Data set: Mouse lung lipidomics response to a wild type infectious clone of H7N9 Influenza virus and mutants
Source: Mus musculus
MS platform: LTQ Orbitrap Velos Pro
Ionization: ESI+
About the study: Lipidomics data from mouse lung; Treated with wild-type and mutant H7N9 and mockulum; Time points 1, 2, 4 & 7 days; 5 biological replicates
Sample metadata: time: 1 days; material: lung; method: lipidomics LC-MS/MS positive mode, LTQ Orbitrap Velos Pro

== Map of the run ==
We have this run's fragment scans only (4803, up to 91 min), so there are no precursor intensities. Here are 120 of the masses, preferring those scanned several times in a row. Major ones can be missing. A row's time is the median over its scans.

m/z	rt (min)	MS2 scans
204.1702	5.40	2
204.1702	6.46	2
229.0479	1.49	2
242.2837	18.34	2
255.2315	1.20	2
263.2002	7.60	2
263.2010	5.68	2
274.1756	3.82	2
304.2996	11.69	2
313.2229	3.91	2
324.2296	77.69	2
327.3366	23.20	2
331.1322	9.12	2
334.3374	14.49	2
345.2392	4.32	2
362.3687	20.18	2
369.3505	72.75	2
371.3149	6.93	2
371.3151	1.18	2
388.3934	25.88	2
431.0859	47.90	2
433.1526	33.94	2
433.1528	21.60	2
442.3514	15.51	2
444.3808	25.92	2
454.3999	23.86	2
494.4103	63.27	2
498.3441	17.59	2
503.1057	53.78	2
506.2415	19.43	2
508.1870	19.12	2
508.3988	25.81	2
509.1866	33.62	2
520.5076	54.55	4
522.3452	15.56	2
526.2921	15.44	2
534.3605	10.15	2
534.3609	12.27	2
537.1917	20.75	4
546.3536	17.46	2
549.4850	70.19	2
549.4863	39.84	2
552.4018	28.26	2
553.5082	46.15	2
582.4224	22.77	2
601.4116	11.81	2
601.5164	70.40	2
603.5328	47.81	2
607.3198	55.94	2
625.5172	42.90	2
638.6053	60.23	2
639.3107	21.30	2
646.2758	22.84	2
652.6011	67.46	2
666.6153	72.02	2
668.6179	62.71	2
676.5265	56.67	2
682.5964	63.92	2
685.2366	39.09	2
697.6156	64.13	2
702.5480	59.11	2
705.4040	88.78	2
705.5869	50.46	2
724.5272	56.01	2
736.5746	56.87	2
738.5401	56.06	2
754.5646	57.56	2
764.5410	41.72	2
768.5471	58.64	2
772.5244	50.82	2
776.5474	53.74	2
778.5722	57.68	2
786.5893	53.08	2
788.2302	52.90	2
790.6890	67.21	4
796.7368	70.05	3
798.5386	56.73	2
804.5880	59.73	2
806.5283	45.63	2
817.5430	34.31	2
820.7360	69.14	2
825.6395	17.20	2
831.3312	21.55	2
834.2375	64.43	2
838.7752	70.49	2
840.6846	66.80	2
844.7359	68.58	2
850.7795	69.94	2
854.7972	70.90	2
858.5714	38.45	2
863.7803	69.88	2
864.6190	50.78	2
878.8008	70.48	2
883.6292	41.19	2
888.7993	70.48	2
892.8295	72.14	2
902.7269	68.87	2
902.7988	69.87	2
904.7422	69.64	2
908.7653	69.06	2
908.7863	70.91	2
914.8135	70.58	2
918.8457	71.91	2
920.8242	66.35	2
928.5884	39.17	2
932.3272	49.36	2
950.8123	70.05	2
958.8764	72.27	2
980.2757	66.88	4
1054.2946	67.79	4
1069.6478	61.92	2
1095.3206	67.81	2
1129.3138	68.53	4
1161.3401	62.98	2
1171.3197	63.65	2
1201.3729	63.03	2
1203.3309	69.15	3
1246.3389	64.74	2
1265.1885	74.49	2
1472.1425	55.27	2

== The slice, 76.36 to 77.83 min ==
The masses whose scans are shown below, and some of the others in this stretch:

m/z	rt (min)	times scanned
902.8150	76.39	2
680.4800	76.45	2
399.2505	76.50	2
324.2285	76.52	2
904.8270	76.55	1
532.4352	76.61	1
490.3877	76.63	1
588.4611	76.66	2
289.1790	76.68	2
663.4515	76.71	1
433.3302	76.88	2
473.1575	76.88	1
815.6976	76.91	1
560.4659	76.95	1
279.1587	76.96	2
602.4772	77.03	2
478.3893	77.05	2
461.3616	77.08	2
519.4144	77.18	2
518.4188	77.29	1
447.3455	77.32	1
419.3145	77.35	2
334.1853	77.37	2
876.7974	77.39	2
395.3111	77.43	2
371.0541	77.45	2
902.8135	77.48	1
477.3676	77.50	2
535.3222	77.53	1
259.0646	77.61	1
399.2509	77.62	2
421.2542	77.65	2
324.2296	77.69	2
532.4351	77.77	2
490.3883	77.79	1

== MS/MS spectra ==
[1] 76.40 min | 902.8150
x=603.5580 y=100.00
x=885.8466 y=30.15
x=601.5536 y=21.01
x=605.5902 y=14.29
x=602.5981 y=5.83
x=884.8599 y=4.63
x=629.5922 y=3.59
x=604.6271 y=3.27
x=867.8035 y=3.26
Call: Ion formula C57H108NO6+; adduct and structure open.
Peak formulas, by exact mass:
- 601.5536: C40H73O3+

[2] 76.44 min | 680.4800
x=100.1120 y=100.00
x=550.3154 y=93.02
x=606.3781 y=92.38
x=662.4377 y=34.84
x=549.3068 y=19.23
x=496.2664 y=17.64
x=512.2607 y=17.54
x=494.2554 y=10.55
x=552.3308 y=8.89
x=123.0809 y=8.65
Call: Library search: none. No confident formula. Fragments with one fitting formula: 123.0809 C8H11O+, 100.1120 C6H14N+.

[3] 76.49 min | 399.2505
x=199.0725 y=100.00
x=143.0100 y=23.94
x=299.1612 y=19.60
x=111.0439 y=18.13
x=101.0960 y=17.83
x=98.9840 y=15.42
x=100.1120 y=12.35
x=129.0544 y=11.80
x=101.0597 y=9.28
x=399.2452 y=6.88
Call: [M+H]+ of C18H39O7P; probably Tri(butoxyethyl)phosphate, CCCCOCCOP(=O)(OCCOCCCC)OCCOCCCC or a near isomer. Likely class: Organic phosphoric acids and derivatives.
Peak formulas, by exact mass:
- 299.1612: C12H28O6P+
- 199.0725: C6H16O5P+
- 143.0100: C2H8O5P+
- 129.0544: C6H9O3+
- 111.0439: C6H7O2+
- 101.0960: C6H13O+
- 101.0597: C5H9O2+
- 98.9840: H4O4P+
Ranked candidates for C18H39O7P [M+H]+:
- Tri(butoxyethyl)phosphate, CCCCOCCOP(=O)(OCCOCCCC)OCCOCCCC, p=44%
- none of these, p=56%

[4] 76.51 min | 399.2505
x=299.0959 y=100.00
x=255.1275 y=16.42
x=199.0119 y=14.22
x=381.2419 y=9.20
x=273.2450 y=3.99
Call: Ion formula C18H40O7P+; adduct and structure open. A better scan would help confirm this. Much of the strong signal is not assigned to this ion.

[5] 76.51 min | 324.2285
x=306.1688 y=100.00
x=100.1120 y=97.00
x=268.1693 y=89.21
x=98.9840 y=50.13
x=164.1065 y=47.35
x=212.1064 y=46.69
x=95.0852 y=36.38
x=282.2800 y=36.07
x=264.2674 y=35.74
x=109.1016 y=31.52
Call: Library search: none. No confident formula. Fragments with one fitting formula: 109.1016 C8H13+, 100.1120 C6H14N+, 95.0852 C7H11+.

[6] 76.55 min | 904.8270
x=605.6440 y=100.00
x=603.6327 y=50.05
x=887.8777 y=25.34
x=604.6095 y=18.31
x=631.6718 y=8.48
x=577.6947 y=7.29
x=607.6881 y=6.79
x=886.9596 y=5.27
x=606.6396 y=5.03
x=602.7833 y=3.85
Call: Best ion formula, uncertain: C57H110NO6+. A better scan would help confirm this.
Peak formulas, by exact mass:
- 631.6718: C44H87O+

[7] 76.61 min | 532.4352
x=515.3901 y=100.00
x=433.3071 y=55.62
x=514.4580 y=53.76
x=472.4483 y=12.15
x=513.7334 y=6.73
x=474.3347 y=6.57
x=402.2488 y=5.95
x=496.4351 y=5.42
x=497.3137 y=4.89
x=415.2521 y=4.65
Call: Best ion formula, uncertain: C33H58NO4+. A better scan would help confirm this. Much of the strong signal is not assigned to this ion.

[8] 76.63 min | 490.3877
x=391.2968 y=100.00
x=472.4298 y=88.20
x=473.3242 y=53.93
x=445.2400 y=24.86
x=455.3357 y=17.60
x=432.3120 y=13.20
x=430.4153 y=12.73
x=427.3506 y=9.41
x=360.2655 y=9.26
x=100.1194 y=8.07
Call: Best ion formula, uncertain: C30H52NO4+.

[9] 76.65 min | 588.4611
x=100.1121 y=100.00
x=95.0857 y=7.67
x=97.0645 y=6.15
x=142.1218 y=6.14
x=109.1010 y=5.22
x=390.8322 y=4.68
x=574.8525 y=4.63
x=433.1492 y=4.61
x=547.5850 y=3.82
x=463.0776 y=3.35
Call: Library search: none. Formula candidates: C36H62NO5+ 0.83. If C36H62NO5+: fragment formulas: 109.1010 C8H13+, 97.0645 C6H9O+, 95.0857 C7H11+.

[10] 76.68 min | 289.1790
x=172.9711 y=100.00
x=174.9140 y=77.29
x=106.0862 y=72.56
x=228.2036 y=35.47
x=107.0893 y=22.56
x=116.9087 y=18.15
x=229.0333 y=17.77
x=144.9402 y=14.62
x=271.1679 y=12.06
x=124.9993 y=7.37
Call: Best ion formula, uncertain: C18H25O3+. The call may need more than this one scan. Much of the strong signal is not assigned to this ion.

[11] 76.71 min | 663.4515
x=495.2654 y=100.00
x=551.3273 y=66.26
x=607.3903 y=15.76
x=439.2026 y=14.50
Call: [M+H]+ of C42H63O4P, probably Tris(2,4-di-tert-butylphenyl)phosphate, CC(C)(C)c1ccc(OP(=O)(Oc2ccc(C(C)(C)C)cc2C(C)(C)C)Oc2ccc(C(C)(C)C)cc2C(C)(C)C)c(C(C)(C)C)c1. Likely class: Organic phosphoric acids and derivatives.
Peak formulas, by exact mass:
- 607.3903: C38H56O4P+ (loss of C4H8)
- 551.3273: C34H48O4P+
- 495.2654: C30H40O4P+
- 439.2026: C26H32O4P+
Ranked candidates for C42H63O4P [M+H]+:
- Tris(2,4-di-tert-butylphenyl)phosphate, CC(C)(C)c1ccc(OP(=O)(Oc2ccc(C(C)(C)C)cc2C(C)(C)C)Oc2ccc(C(C)(C)C)cc2C(C)(C)C)c(C(C)(C)C)c1, p=80%
- tris(3,5-ditert-butylphenyl) phosphate, CC(C)(C)c1cc(OP(=O)(Oc2cc(C(C)(C)C)cc(C(C)(C)C)c2)Oc2cc(C(C)(C)C)cc(C(C)(C)C)c2)cc(C(C)(C)C)c1, p=4%
- none of these, p=16%

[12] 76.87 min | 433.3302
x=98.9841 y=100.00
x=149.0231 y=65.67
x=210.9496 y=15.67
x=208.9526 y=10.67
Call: Best ion formula, uncertain: C27H45O4+. Much of the strong signal is not assigned to this ion.

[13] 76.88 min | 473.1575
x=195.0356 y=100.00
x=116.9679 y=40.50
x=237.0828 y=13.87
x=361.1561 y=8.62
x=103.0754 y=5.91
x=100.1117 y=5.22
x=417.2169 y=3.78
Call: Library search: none. No confident formula. Fragments with one fitting formula: 103.0754 C5H11O2+, 100.1117 C6H14N+.

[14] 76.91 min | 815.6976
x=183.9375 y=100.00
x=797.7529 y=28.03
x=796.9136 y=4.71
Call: Best ion formula, uncertain: C47H96N2O6P+. Much of the strong signal is not assigned to this ion.

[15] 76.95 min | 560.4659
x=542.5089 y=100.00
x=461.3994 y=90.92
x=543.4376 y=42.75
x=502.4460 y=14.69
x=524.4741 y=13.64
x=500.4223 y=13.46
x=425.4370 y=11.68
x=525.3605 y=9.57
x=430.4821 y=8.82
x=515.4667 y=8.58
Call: Best ion formula, uncertain: C35H62NO4+.

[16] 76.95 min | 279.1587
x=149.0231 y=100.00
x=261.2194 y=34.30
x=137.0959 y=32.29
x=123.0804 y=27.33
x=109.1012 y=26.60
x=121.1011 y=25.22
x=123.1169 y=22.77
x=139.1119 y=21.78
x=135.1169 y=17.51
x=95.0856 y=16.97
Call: C16H23O4+; most likely C16H22O4 as [M+H]+. No structure assigned. Likely class: Benzene and substituted derivatives.
Peak formulas, by exact mass:
- 149.0231: C8H5O3+
- 139.1119: C9H15O+
- 137.0959: C9H13O+
- 135.1169: C10H15+
- 123.1169: C9H15+
- 123.0804: C8H11O+
- 121.1011: C9H13+
- 109.1012: C8H13+
- 95.0856: C7H11+
Ranked candidates for C16H22O4 [M+H]+:
- Dibutyl phthalate, CCCCOC(=O)c1ccccc1C(=O)OCCCC, p=26%
- MEHP, CCCCC(CC)COC(=O)c1ccccc1C(=O)O, p=9%
- Diisobutyl phthalate, CC(C)COC(=O)c1ccccc1C(=O)OCC(C)C, p=8%
- Octyl hydrogen phthalate, CCCCCCCCOC(=O)c1ccccc1C(=O)O, p=4%
- none of these, p=53%

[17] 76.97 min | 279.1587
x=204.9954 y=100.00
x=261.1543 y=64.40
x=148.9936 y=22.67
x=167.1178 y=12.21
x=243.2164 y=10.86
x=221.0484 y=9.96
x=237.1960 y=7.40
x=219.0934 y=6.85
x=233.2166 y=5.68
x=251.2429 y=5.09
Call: Ion formula C16H23O4+; adduct and structure open. A better scan would help confirm this. Much of the strong signal is not assigned to this ion.

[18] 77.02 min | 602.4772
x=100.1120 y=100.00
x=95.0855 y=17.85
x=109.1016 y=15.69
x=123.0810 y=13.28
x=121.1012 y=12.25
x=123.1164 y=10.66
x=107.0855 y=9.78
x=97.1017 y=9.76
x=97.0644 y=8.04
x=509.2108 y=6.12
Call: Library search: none. Formula candidates: C37H64NO5+ 0.74. If C37H64NO5+: peaks explained: 123.1164 C9H15+, 123.0810 C8H11O+, 121.1012 C9H13+, 109.1016 C8H13+, 107.0855 C8H11+, 97.1017 C7H13+, 97.0644 C6H9O+, 95.0855 C7H11+.

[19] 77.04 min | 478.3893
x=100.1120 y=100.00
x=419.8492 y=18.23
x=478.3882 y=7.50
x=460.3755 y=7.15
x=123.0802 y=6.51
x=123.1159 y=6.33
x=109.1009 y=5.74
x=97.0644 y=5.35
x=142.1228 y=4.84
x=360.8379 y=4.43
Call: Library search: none. Formula candidates: C29H52NO4+ 0.76. If right, neutral C29H51NO4, [M+H]+. If C29H52NO4+: assigned product ions: 142.1228 C8H16NO+, 123.1159 C9H15+, 123.0802 C8H11O+, 109.1009 C8H13+, 100.1120 C6H14N+, 97.0644 C6H9O+.

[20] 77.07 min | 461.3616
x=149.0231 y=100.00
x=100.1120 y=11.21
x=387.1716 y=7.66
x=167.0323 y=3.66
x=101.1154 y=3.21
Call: C29H49O4+; most likely C29H48O4 as [M+H]+. No structure assigned. Likely class: Benzene and substituted derivatives.
Peak formulas, by exact mass:
- 149.0231: C8H5O3+
Ranked candidates for C29H48O4 [M+H]+:
- 1-O-decyl 2-O-undecyl benzene-1,2-dicarboxylate, CCCCCCCCCCCOC(=O)c1ccccc1C(=O)OCCCCCCCCCC, p=16%
- 2-henicosoxycarbonylbenzoic acid, CCCCCCCCCCCCCCCCCCCCCOC(=O)c1ccccc1C(=O)O, p=10%
- 2-O-heptan-2-yl 1-O-tetradecyl benzene-1,2-dicarboxylate, CCCCCCCCCCCCCCOC(=O)c1ccccc1C(=O)OC(C)CCCCC, p=3%
- none of these, p=71%

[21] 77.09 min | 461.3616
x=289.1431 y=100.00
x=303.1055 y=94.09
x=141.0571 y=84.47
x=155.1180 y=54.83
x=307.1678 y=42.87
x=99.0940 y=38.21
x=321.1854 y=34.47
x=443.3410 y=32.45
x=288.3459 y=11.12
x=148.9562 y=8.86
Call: Ion formula C29H49O4+; adduct and structure open. A better scan would help confirm this. Much of the strong signal is not assigned to this ion.

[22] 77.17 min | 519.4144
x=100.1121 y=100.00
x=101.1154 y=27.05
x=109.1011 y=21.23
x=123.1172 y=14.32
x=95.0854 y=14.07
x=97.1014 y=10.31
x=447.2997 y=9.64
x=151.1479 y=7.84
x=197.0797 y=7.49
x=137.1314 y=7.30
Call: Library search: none. Formula candidates: C31H55N2O4+ 0.36. Fragments with one fitting formula: 151.1479 C11H19+, 123.1172 C9H15+, 109.1011 C8H13+, 100.1121 C6H14N+, 97.1014 C7H13+, 95.0854 C7H11+.

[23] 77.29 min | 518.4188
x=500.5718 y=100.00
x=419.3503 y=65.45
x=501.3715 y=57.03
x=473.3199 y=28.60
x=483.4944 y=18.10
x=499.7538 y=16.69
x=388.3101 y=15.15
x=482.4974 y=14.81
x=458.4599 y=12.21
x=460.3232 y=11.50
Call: Best ion formula, uncertain: C32H56NO4+. A better scan would help confirm this.

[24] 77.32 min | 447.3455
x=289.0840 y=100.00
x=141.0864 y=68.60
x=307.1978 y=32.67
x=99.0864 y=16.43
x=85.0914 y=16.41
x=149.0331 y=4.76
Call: Best ion formula, uncertain: C28H47O4+. Much of the strong signal is not assigned to this ion.

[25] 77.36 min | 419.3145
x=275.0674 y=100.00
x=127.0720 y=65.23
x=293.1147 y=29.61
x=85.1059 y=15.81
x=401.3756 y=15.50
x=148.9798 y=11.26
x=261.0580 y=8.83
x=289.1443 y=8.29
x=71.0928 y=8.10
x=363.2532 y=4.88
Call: Ion formula C26H43O4+; adduct and structure open. A better scan would help confirm this. Much of the strong signal is not assigned to this ion.

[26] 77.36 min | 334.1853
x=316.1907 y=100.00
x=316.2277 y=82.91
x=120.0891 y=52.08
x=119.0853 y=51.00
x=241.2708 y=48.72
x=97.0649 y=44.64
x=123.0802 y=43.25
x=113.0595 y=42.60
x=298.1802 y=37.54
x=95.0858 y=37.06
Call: Best ion formula, uncertain: C15H28NO7+. The call may need more than this one scan.

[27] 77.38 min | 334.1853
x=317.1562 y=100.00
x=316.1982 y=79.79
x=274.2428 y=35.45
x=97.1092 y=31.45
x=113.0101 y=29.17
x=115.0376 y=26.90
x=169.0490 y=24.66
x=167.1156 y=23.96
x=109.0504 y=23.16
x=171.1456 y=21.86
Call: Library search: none. No confident formula.

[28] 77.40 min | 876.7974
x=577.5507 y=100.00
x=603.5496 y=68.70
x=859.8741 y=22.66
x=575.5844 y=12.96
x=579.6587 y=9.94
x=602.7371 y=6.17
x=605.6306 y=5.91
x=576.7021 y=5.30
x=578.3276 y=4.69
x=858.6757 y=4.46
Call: Ion formula C55H106NO6+; adduct and structure open. A better scan would help confirm this.

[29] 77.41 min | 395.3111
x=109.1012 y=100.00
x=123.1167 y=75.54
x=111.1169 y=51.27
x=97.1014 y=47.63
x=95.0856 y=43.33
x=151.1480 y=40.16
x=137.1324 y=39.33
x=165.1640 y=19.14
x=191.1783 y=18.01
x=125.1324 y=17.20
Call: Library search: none. No confident formula. Fragments with one fitting formula: 165.1640 C12H21+, 151.1480 C11H19+, 137.1324 C10H17+, 125.1324 C9H17+, 123.1167 C9H15+, 111.1169 C8H15+, 109.1012 C8H13+, 97.1014 C7H13+, 95.0856 C7H11+.

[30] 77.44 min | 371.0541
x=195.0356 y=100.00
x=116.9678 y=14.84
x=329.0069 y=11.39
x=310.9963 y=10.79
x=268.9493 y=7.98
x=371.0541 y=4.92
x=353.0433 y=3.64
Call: Likely metal adduct ion. A better scan would help confirm this.

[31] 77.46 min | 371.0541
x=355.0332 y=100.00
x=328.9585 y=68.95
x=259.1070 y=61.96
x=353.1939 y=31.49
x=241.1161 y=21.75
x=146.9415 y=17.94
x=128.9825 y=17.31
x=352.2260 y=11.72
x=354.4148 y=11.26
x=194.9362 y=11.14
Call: Likely metal adduct ion. A better scan would help confirm this.

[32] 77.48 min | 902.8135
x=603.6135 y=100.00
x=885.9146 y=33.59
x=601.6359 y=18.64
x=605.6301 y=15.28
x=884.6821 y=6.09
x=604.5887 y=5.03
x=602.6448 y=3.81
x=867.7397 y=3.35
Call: Ion formula C57H108NO6+; adduct and structure open. A better scan would help confirm this.

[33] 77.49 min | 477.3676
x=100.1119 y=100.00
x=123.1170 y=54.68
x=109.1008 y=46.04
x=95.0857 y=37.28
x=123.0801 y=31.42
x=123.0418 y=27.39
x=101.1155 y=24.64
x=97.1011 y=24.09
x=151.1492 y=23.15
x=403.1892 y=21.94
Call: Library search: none. Formula candidates: C28H49N2O4+ 0.25. Fragments with one fitting formula: 123.1170 C9H15+, 109.1008 C8H13+, 100.1119 C6H14N+, 97.1011 C7H13+, 95.0857 C7H11+.

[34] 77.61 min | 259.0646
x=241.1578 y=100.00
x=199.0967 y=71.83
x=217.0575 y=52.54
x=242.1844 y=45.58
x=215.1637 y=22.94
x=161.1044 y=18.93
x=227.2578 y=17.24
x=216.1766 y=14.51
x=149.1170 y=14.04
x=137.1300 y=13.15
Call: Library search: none. No confident formula.

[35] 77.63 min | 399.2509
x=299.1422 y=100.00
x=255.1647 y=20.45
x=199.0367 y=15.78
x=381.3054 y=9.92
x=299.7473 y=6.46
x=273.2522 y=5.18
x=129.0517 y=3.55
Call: Ion formula C18H40O7P+; adduct and structure open. A better scan would help confirm this. Much of the strong signal is not assigned to this ion.

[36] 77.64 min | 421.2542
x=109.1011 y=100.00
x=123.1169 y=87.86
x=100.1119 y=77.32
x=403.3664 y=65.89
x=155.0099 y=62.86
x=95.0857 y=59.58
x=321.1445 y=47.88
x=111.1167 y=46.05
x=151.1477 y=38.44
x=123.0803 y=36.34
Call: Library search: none. No confident formula. Fragments with one fitting formula: 151.1477 C11H19+, 123.1169 C9H15+, 123.0803 C8H11O+, 111.1167 C8H15+, 109.1011 C8H13+, 100.1119 C6H14N+, 95.0857 C7H11+.

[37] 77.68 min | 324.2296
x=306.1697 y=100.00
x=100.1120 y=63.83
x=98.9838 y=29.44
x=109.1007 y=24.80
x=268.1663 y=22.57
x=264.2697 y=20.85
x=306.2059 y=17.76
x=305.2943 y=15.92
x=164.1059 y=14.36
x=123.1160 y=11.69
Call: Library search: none. No confident formula. Fragments with one fitting formula: 123.1160 C9H15+, 109.1007 C8H13+, 100.1120 C6H14N+.

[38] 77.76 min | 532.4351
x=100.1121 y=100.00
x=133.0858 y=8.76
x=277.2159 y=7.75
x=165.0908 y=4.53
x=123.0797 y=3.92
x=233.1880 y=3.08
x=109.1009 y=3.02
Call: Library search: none. Formula candidates: C33H58NO4+ 0.70. If C33H58NO4+: fragment formulas: 277.2159 C18H29O2+, 165.0908 C10H13O2+, 100.1121 C6H14N+.

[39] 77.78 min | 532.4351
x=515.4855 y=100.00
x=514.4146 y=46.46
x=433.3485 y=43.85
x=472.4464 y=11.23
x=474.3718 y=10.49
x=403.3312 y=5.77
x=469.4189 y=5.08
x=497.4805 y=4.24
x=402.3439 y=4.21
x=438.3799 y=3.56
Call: Best ion formula, uncertain: C33H58NO4+.

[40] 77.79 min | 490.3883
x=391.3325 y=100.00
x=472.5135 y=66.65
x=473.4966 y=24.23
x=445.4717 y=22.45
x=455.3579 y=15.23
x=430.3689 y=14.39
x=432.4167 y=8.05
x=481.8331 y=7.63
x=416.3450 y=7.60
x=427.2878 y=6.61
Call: Best ion formula, uncertain: C30H52NO4+.

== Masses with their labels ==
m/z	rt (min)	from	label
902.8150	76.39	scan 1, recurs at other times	C57H108NO6+ (perhaps background, or a peak's tail)
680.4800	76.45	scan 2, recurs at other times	unknown (perhaps background, or a peak's tail)
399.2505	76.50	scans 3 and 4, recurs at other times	likely Tri(butoxyethyl)phosphate or an isomer, C18H39O7P [M+H]+, usually a lab contaminant (perhaps background, or a peak's tail)
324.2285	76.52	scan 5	unknown
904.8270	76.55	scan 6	tentatively C57H110NO6+
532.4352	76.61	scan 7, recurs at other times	tentatively C33H58NO4+ (the spectrum may be mixed) (perhaps background, or a peak's tail)
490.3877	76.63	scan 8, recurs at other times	tentatively C30H52NO4+ (perhaps background, or a peak's tail)
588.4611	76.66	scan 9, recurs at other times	unknown (perhaps background, or a peak's tail)
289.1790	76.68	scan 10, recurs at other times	tentatively C18H25O3+ (the spectrum may be mixed) (perhaps background, or a peak's tail)
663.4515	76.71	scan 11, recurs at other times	likely Tris(2,4-di-tert-butylphenyl)phosphate, C42H63O4P [M+H]+, usually a lab contaminant (perhaps background, or a peak's tail)
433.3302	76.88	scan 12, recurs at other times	tentatively C27H45O4+ (the spectrum may be mixed) (perhaps background, or a peak's tail)
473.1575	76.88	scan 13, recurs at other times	unknown (perhaps background, or a peak's tail)
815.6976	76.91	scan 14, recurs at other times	tentatively C47H96N2O6P+ (the spectrum may be mixed) (perhaps background, or a peak's tail)
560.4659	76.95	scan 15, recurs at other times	tentatively C35H62NO4+ (perhaps background, or a peak's tail)
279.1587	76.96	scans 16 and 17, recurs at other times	probably C16H22O4 [M+H]+ (perhaps background, or a peak's tail)
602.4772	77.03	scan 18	unknown
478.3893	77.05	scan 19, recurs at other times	unknown (perhaps background, or a peak's tail)
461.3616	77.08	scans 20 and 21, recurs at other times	probably C29H48O4 [M+H]+ (perhaps background, or a peak's tail)
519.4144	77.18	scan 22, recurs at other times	unknown (perhaps background, or a peak's tail)
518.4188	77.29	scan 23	tentatively C32H56NO4+
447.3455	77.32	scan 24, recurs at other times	tentatively C28H47O4+ (the spectrum may be mixed) (perhaps background, or a peak's tail)
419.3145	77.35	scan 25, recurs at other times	probably C26H43O4+ (the spectrum may be mixed) (perhaps background, or a peak's tail)
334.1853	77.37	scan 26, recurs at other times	tentatively C15H28NO7+ (perhaps background, or a peak's tail)
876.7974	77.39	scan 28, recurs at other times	probably C55H106NO6+ (perhaps background, or a peak's tail)
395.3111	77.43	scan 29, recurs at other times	unknown (perhaps background, or a peak's tail)
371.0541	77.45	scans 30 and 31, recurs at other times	probably a metal adduct ion (perhaps background, or a peak's tail)
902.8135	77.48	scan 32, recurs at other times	probably C57H108NO6+ (perhaps background, or a peak's tail)
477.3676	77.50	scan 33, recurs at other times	unknown (perhaps background, or a peak's tail)
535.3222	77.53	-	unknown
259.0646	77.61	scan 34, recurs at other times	unknown (perhaps background, or a peak's tail)
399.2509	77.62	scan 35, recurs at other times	probably C18H40O7P+ (the spectrum may be mixed) (perhaps background, or a peak's tail)
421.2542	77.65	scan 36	unknown
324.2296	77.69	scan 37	unknown
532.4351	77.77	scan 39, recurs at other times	tentatively C33H58NO4+ (perhaps background, or a peak's tail)
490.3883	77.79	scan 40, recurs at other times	tentatively C30H52NO4+ (perhaps background, or a peak's tail)